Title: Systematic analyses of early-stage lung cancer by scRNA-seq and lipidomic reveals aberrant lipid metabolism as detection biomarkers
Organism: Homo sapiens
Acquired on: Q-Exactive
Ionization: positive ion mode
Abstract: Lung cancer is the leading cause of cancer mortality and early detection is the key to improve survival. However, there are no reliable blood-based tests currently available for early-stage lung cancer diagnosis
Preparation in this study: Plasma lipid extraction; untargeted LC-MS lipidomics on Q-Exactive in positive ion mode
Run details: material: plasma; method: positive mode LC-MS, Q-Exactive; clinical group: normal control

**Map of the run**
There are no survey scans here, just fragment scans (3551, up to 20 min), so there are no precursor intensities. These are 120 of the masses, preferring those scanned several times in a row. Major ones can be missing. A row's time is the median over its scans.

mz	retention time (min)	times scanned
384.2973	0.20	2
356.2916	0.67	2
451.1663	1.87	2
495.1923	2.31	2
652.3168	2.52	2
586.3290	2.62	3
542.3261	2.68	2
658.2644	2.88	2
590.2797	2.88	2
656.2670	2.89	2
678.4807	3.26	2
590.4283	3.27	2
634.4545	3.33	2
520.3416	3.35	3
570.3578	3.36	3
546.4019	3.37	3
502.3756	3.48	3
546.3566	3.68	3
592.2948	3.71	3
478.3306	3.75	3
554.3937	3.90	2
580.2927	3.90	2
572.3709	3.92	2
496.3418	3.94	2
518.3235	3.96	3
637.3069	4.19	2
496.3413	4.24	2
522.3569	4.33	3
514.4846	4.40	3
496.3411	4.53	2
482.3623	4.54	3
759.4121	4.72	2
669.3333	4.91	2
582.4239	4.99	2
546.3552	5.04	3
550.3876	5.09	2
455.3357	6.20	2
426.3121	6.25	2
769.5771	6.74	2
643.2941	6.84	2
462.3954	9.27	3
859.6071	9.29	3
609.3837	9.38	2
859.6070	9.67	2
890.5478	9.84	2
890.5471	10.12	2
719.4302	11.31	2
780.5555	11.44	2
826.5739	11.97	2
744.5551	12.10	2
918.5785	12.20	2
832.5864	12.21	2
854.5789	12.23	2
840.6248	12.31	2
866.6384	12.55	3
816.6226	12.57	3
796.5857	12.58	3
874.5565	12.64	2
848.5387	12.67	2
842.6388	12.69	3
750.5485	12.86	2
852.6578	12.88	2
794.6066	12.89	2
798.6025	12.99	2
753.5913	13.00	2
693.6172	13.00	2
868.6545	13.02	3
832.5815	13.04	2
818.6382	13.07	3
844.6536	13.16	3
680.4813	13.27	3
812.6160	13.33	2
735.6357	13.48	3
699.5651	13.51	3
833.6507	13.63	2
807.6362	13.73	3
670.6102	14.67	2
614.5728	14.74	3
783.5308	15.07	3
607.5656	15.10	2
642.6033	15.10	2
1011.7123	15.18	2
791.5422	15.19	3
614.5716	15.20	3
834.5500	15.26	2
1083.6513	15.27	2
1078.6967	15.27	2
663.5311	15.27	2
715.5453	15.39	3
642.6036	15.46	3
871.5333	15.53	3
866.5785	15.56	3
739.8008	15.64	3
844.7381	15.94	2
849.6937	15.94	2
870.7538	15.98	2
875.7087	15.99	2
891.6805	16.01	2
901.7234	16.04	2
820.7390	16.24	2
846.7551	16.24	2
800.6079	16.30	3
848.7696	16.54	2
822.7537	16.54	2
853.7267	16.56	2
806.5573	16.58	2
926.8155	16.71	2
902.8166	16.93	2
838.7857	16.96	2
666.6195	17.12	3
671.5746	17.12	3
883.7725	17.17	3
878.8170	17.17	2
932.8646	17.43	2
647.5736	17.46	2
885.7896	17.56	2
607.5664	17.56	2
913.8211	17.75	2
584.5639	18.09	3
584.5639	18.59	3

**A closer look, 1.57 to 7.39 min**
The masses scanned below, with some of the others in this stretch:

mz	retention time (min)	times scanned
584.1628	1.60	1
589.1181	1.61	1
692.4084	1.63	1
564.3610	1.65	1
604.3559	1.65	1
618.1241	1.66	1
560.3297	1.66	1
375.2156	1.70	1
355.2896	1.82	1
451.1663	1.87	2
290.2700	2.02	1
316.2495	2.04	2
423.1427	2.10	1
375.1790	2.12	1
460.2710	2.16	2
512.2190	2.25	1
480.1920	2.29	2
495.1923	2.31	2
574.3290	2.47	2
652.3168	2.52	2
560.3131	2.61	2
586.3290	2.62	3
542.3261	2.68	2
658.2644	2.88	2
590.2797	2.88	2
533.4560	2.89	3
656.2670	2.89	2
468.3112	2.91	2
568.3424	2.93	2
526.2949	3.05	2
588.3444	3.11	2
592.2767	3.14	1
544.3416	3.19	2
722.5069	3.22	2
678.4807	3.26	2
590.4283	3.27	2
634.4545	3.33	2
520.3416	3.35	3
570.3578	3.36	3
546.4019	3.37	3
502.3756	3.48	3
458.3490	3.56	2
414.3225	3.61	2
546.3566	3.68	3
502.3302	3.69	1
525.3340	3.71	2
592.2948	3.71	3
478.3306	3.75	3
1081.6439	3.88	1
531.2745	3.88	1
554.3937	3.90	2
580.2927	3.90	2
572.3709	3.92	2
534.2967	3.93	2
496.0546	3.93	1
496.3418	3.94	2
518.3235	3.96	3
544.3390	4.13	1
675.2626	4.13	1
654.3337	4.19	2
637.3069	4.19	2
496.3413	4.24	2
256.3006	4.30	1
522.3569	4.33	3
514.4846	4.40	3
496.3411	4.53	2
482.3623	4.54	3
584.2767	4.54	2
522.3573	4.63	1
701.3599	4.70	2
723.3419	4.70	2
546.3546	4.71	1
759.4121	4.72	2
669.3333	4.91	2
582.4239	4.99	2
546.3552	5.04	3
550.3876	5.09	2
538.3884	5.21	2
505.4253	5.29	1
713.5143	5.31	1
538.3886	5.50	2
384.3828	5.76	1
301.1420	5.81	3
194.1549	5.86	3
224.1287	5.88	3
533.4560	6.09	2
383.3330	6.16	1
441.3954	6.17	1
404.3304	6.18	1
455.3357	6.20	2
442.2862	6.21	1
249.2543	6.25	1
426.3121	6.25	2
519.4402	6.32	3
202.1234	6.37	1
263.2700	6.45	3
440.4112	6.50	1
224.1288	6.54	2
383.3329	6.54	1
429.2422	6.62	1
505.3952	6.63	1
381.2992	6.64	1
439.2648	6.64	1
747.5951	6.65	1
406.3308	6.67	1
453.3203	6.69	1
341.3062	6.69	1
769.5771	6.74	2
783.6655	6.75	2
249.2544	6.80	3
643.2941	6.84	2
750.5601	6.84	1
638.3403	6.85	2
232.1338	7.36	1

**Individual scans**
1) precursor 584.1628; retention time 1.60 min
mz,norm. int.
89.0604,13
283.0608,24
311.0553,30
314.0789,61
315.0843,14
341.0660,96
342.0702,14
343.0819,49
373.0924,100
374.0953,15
Fragments: 373.0924 C19H17O8+, 343.0819 C18H15O7+, 341.0660 C18H13O7+, 311.0553 C17H11O6+. C25H30NO15+; most likely C25H26O15 as [M+NH4]+. No structure assigned. (p = 0.97).
Candidates for C25H26O15 [M+NH4]+, with the chance of each:
- COC(=O)c1cc(OC)c2c(c1-c1c(COC3OC(C(=O)O)C(O)C(O)C3O)cc(OC)c3c1OCO3)OCO2 (in silico), p=16%
- other, p=84%

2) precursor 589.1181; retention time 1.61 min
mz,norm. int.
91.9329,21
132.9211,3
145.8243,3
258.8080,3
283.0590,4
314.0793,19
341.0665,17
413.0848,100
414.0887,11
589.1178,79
Comes out with scan 1, and together they fit one molecule, C25H26O15, as [M+NH4]+ there and [M+Na]+ here. That would make the ion C25H26NaO15+.

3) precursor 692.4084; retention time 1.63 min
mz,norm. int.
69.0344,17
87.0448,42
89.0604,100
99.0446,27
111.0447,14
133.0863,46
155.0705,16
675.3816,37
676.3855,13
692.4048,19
Peaks explained: 675.3816 C30H59O16+, 133.0863 C6H13O3+, 99.0446 C5H7O2+, 89.0604 C4H9O2+, 87.0448 C4H7O2+, 69.0344 C4H5O+. C30H62NO16+; most likely C30H58O16 as [M+NH4]+. No structure assigned. (p = 0.94)

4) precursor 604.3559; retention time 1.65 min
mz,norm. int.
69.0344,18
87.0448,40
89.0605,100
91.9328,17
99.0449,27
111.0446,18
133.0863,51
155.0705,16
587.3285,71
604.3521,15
Assigned ions: 587.3285 C26H51O14+, 133.0863 C6H13O3+, 111.0446 C6H7O2+, 99.0449 C5H7O2+, 89.0605 C4H9O2+, 87.0448 C4H7O2+. C26H54NO14+; most likely C26H50O14 as [M+NH4]+. No structure assigned. (p = 0.91)

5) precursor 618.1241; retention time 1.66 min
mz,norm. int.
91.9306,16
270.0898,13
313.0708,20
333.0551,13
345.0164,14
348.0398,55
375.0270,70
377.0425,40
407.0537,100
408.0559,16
Formula candidates: C23H28N3O15S+ 0.10.

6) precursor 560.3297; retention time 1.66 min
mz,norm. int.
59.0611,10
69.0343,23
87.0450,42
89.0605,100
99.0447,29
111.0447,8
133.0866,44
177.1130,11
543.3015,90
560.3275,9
Assigned ions: 543.3015 C24H47O13+, 133.0866 C6H13O3+, 89.0605 C4H9O2+. C24H50NO13+; most likely C24H46O13 as [M+NH4]+. No structure assigned. (p = 0.90)

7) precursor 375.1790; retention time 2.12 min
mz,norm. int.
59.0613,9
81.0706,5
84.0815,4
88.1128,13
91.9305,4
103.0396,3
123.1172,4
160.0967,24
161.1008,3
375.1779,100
By mass alone: 123.1172 C9H15+, 88.1128 C5H14N+, 84.0815 C5H10N+, 81.0706 C6H9+, 59.0613 C2H7N2+.

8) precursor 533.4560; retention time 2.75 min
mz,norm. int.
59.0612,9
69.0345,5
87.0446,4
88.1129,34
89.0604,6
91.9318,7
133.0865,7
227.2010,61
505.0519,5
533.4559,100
C32H62NaO4+; most likely C32H62O4 as [M+Na]+. No structure assigned. Another ion of the same compound would help confirm this. (p = 0.92)

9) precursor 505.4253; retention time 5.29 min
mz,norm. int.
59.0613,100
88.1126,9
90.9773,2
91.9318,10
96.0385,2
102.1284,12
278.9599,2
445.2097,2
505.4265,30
Composition C30H58NaO4+; not identified further. Another ion of the same compound would help confirm this. Much of the strong signal is not assigned to this ion.

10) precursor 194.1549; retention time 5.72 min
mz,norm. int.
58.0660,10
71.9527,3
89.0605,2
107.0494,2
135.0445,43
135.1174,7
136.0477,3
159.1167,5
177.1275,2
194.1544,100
C12H20NO+; most likely C12H19NO as [M+H]+. No structure assigned.

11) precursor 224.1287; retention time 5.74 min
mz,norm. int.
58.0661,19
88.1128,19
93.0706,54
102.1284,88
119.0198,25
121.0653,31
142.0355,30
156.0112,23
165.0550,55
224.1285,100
Losses from the precursor: C3H9N to 165.0550. Composition C12H18NO3+; not identified further. This scan alone may not settle the call.

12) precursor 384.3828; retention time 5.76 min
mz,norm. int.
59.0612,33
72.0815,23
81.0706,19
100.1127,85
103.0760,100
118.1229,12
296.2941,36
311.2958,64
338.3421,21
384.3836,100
Losses from the precursor: C2H6O to 338.3421. Peaks explained: 311.2958 C20H39O2+, 103.0760 C5H11O2+, 100.1127 C6H14N+, 72.0815 C4H10N+. Tentatively Diethylaminoethyl stearate, CCCCCCCCCCCCCCCCCC(=O)OCCN(CC)CC or a related isomer (C24H49NO2, [M+H]+). (p = 0.57)

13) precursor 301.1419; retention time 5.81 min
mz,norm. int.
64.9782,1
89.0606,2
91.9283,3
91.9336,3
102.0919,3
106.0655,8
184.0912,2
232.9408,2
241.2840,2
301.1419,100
By mass alone: 106.0655 C7H8N+, 89.0606 C4H9O2+.

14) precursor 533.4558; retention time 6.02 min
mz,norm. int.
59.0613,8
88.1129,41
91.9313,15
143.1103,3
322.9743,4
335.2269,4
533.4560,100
Composition C32H62NaO4+; not identified further. Another ion of the same compound would help confirm this.

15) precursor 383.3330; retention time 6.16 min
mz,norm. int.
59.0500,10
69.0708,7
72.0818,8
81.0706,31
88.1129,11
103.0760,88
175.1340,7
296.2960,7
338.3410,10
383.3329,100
By mass alone: 88.1129 C5H14N+, 81.0706 C6H9+, 72.0818 C4H10N+, 69.0708 C5H9+, 59.0500 C3H7O+.

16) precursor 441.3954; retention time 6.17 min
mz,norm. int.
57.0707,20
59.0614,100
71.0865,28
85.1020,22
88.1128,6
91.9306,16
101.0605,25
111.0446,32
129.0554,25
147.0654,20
Fragment formulas: 147.0654 C6H11O4+, 129.0554 C6H9O3+, 111.0446 C6H7O2+, 101.0605 C5H9O2+, 85.1020 C6H13+, 71.0865 C5H11+. C27H53O4+; most likely C27H52O4 as [M+H]+. No structure assigned. (p = 0.89).
Candidates for C27H52O4 [M+H]+, with the chance of each:
- CCCCCCCCCCCCCOC(=O)CCCCC(=O)OCCCCCCCC (in silico), p=14%
- other, p=86%

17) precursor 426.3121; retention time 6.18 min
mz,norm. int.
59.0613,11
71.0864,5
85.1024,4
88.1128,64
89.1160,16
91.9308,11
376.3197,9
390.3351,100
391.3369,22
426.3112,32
Losses from the precursor: HCl to 390.3351. By mass alone: 88.1128 C5H14N+, 71.0864 C5H11+, 59.0613 C2H7N2+.

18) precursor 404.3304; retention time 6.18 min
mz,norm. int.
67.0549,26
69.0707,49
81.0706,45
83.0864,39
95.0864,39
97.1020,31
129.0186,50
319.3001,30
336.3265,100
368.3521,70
By mass alone: 97.1020 C7H13+, 95.0864 C7H11+, 83.0864 C6H11+, 81.0706 C6H9+, 69.0707 C5H9+.

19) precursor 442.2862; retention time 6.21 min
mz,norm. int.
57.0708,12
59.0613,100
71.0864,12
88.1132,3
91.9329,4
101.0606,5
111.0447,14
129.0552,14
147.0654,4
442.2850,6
By mass alone: 101.0606 C5H9O2+, 71.0864 C5H11+, 59.0613 C2H7N2+, 57.0708 C4H9+.

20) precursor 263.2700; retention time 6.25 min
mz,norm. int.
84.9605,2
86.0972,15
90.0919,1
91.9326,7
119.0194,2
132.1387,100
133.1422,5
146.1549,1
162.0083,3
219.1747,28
Assigned product ions: 132.1387 C7H18NO+, 86.0972 C5H12N+. Ion formula probably C14H35N2O2+. (p = 0.78)

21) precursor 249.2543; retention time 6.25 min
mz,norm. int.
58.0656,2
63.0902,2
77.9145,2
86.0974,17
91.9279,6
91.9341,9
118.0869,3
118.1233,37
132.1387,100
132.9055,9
By mass alone: 132.1387 C7H18NO+, 118.1233 C6H16NO+.

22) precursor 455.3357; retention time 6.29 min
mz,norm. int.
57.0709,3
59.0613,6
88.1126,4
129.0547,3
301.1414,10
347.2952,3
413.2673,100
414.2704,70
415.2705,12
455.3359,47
Ion formula probably C24H48NaO6+. Another ion of the same compound would help confirm this. Much of the strong signal is not assigned to this ion.

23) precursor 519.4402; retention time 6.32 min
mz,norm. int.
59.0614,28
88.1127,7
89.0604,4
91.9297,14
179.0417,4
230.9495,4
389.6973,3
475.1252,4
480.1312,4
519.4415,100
Composition C31H60NaO4+; not identified further. Another ion of the same compound would help confirm this.

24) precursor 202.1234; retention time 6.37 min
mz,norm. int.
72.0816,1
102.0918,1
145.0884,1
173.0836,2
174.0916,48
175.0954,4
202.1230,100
Losses from the precursor: C2H4 to 174.0916. Tentatively 6-ethoxy-2,4-dimethylquinoline, CCOc1ccc2nc(C)cc(C)c2c1 (C13H15NO, [M+H]+). (p = 0.66).
Candidates for C13H15NO [M+H]+, with the chance of each:
- 6-ethoxy-2,4-dimethylquinoline, CCOc1ccc2nc(C)cc(C)c2c1, p=66%
- other, p=34%

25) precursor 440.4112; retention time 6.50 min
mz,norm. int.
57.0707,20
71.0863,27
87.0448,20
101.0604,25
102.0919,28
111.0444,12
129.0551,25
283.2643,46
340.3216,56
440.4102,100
C27H54NO3+; most likely C27H53NO3 as [M+H]+. No structure assigned. This scan alone may not settle the call. (p = 0.91).
Candidates for C27H53NO3 [M+H]+, with the chance of each:
- CCCCCCCCCCCCCCCC(=O)OCCN1C(C)(C)CC(O)CC1(C)C (in silico), p=18%
- other, p=82%

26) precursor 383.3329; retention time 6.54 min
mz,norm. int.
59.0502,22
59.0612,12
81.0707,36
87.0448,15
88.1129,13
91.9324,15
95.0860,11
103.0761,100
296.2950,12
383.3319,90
Composition C27H43O+; not identified further. This scan alone may not settle the call. Much of the strong signal is not assigned to this ion.

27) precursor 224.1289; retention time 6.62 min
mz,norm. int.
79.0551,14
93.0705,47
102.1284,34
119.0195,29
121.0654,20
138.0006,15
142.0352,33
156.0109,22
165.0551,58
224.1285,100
Losses from the precursor: C3H9N to 165.0551. Composition C12H18NO3+; not identified further. This scan alone may not settle the call.

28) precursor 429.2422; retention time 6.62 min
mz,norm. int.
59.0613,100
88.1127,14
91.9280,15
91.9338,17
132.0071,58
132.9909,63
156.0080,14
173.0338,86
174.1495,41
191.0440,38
By mass alone: 88.1127 C5H14N+, 59.0613 C2H7N2+.

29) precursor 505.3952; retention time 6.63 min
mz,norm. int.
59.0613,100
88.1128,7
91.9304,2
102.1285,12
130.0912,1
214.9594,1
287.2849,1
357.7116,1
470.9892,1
By mass alone: 102.1285 C6H16N+, 88.1128 C5H14N+, 59.0613 C2H7N2+.

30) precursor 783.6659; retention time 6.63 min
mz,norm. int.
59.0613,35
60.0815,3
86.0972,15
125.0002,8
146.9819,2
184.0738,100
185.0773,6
By mass alone: 86.0972 C5H12N+, 59.0613 C2H7N2+.

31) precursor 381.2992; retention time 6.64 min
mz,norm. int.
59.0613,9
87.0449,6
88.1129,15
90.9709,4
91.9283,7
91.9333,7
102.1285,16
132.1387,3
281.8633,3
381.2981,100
Composition C21H42NaO4+; not identified further. Another ion of the same compound would help confirm this.

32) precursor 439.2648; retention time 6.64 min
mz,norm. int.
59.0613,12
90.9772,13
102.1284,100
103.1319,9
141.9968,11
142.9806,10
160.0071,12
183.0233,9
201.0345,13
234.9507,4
By mass alone: 102.1284 C6H16N+, 59.0613 C2H7N2+.

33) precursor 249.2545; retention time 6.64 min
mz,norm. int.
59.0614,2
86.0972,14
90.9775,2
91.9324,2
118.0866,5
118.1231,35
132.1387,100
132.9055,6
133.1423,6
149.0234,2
By mass alone: 132.1387 C7H18NO+, 118.1231 C6H16NO+.

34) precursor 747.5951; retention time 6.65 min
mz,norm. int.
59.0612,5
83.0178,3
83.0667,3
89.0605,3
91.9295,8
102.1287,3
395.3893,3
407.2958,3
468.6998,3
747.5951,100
Ion formula probably C42H84O8P+. This scan alone may not settle the call.

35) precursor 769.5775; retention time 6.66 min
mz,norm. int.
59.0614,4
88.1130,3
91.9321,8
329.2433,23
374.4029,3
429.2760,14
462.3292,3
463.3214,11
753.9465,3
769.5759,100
By mass alone: 88.1130 C5H14N+, 59.0614 C2H7N2+.

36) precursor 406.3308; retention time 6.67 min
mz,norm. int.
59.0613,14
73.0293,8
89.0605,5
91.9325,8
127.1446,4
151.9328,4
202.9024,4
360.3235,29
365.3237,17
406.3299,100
By mass alone: 89.0605 C4H9O2+, 73.0293 C3H5O2+, 59.0613 C2H7N2+.

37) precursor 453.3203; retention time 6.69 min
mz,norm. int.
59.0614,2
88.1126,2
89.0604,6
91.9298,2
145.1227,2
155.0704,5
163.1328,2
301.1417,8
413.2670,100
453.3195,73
Ion formula probably C24H46NaO6+. This scan alone may not settle the call. Much of the strong signal is not assigned to this ion.

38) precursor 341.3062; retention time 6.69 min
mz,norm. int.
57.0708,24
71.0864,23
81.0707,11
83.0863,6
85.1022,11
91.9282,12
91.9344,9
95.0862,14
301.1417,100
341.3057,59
Peaks explained: 95.0862 C7H11+, 71.0864 C5H11+, 57.0708 C4H9+. Composition C21H41O3+; not identified further.

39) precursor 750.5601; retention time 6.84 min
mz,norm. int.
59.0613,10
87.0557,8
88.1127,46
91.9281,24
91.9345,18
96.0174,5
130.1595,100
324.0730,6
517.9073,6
By mass alone: 130.1595 C8H20N+, 88.1127 C5H14N+, 87.0557 C3H7N2O+, 59.0613 C2H7N2+.

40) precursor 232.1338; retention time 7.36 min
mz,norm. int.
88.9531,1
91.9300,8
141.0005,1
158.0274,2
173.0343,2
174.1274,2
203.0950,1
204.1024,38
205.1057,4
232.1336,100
Losses from the precursor: C2H4 to 204.1024. Ion formula probably C14H18NO2+. The call may need more than this one scan. (p = 0.84)

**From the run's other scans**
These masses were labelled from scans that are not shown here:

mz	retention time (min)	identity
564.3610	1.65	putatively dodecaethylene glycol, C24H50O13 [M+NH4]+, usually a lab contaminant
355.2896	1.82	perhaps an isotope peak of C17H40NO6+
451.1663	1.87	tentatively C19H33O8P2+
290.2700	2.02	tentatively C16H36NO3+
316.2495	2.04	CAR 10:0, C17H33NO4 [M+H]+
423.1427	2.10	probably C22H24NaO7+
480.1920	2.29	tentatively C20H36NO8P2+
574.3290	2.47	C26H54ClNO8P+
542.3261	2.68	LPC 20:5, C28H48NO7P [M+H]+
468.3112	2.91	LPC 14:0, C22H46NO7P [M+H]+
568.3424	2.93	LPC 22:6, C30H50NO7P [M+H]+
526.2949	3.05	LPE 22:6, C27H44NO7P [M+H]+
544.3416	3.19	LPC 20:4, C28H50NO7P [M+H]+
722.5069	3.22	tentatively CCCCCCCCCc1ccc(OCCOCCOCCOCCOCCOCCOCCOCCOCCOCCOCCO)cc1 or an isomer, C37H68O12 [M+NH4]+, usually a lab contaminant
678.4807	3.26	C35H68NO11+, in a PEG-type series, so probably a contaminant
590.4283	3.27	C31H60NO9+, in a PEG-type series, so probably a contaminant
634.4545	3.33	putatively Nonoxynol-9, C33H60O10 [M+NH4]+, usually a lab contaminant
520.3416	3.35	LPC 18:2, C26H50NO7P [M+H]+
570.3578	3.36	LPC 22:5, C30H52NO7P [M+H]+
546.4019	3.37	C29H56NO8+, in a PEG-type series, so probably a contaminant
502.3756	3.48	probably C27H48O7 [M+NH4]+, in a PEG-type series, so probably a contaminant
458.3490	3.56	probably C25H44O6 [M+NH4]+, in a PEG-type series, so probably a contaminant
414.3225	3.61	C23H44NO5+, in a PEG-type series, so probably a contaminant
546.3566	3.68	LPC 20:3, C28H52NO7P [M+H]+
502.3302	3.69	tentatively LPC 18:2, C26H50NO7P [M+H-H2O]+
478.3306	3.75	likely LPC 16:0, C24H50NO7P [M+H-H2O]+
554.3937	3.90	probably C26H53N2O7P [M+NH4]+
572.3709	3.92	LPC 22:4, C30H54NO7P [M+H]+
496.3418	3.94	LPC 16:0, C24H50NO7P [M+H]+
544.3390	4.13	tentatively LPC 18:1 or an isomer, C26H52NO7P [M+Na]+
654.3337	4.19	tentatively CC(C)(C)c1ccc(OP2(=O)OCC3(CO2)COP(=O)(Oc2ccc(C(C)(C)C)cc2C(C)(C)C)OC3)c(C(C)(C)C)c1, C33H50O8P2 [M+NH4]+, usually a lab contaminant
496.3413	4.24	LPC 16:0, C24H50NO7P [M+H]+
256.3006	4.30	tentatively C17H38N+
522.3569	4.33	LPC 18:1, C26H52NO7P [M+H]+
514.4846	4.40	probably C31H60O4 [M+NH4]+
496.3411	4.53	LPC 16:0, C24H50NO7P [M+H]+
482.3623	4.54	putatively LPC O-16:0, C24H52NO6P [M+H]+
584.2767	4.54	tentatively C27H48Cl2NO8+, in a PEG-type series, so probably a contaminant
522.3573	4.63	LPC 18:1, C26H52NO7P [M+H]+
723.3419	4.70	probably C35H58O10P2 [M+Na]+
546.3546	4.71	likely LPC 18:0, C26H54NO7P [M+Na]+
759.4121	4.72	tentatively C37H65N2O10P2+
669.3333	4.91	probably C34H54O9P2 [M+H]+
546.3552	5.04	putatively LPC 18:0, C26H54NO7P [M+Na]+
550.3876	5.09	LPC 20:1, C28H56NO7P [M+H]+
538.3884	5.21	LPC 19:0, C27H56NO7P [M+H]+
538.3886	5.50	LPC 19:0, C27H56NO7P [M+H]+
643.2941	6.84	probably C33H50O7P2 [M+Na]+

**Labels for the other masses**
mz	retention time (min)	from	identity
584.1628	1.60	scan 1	probably C25H26O15 [M+NH4]+
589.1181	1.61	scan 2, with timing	probably [M+Na]+ of the molecule that gives 584.1628 (C25H26O15)
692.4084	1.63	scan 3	probably C30H58O16 [M+NH4]+, in a PEG-type series, so probably a contaminant
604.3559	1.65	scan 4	probably C26H50O14 [M+NH4]+, in a PEG-type series, so probably a contaminant
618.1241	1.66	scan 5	unlabelled
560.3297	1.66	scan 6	probably C24H46O13 [M+NH4]+, in a PEG-type series, so probably a contaminant
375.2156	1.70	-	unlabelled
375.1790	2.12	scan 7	unlabelled
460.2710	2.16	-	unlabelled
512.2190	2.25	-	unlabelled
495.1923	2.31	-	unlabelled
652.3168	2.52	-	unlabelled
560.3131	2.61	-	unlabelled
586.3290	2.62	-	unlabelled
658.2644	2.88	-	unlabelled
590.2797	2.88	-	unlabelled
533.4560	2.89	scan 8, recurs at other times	probably C32H62O4 [M+Na]+ (perhaps background, or a peak's tail)
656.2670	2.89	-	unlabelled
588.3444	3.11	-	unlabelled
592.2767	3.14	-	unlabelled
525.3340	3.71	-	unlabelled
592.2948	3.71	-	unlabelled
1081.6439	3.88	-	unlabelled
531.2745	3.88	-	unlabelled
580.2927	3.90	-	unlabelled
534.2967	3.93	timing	probably [M+K]+ of the molecule that gives 496.3418 (LPC 16:0)
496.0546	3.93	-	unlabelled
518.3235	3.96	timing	probably [M+Na]+ of the molecule that gives 496.3418 (LPC 16:0)
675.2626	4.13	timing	probably [M+K]+ of the molecule that gives 654.3337 (C33H50O8P2), usually a lab contaminant
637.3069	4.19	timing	probably [M+H]+ of the molecule that gives 654.3337 (C33H50O8P2), usually a lab contaminant
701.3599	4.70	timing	probably [M+H]+ of the molecule that gives 723.3419 (C35H58O10P2)
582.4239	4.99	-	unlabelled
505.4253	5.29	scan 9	probably C30H58NaO4+ (the spectrum may be mixed)
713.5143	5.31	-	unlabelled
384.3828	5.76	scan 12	tentatively Diethylaminoethyl stearate or an isomer, C24H49NO2 [M+H]+, usually a lab contaminant
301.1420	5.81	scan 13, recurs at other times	unlabelled (perhaps background, or a peak's tail)
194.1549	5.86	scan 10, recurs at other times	probably C12H19NO [M+H]+ (perhaps background, or a peak's tail)
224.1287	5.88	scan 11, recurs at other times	probably C12H18NO3+ (perhaps background, or a peak's tail)
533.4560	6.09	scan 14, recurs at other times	probably C32H62NaO4+ (perhaps background, or a peak's tail)
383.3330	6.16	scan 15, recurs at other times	unlabelled (perhaps background, or a peak's tail)
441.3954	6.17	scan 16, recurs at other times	probably C27H52O4 [M+H]+ (perhaps background, or a peak's tail)
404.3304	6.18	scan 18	unlabelled
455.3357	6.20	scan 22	tentatively C24H48NaO6+ (the spectrum may be mixed)
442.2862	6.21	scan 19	unlabelled
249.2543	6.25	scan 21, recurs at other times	unlabelled (perhaps background, or a peak's tail)
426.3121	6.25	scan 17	unlabelled
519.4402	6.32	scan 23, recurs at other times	probably C31H60NaO4+ (perhaps background, or a peak's tail)
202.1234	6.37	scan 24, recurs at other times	tentatively 6-ethoxy-2,4-dimethylquinoline, C13H15NO [M+H]+ (perhaps background, or a peak's tail)
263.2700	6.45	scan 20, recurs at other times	tentatively C14H35N2O2+ (perhaps background, or a peak's tail)
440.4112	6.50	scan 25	probably C27H53NO3 [M+H]+
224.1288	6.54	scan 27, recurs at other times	probably C12H18NO3+ (perhaps background, or a peak's tail)
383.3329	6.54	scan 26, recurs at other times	probably C27H43O+ (the spectrum may be mixed) (perhaps background, or a peak's tail)
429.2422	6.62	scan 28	unlabelled
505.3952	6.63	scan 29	unlabelled
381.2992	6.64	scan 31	probably C21H42NaO4+
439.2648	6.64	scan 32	unlabelled
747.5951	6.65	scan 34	tentatively C42H84O8P+
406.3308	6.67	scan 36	unlabelled
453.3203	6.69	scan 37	tentatively C24H46NaO6+ (the spectrum may be mixed)
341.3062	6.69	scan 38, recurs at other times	probably C21H41O3+ (perhaps background, or a peak's tail)
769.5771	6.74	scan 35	unlabelled
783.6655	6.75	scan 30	unlabelled
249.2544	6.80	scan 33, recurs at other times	unlabelled (perhaps background, or a peak's tail)
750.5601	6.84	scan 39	unlabelled
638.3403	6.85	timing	probably [M+NH4]+ of the molecule that gives 643.2941 (C33H50O7P2)
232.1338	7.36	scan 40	tentatively C14H18NO2+

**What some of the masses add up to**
- At 1.60 min, 2 masses probably come from one molecule, C25H26O15: 584.1628 [M+NH4]+ and 589.1181 [M+Na]+.
- At 3.94 min, 3 masses probably come from one molecule, LPC 16:0 (C24H50NO7P): 496.3418 [M+H]+, 518.3235 [M+Na]+ and 534.2967 [M+K]+.
- At 4.19 min, 3 masses probably come from one molecule, tentatively CC(C)(C)c1ccc(OP2(=O)OCC3(CO2)COP(=O)(Oc2ccc(C(C)(C)C)cc2C(C)(C)C)OC3)c(C(C)(C)C)c1 (C33H50O8P2), usually a lab contaminant: 654.3337 [M+NH4]+, 637.3069 [M+H]+ and 675.2626 [M+K]+.
- At 4.70 min, 2 masses probably come from one molecule, C35H58O10P2: 723.3419 [M+Na]+ and 701.3599 [M+H]+.
- At 6.84 min, 2 masses probably come from one molecule, C33H50O7P2: 643.2941 [M+Na]+ and 638.3403 [M+NH4]+.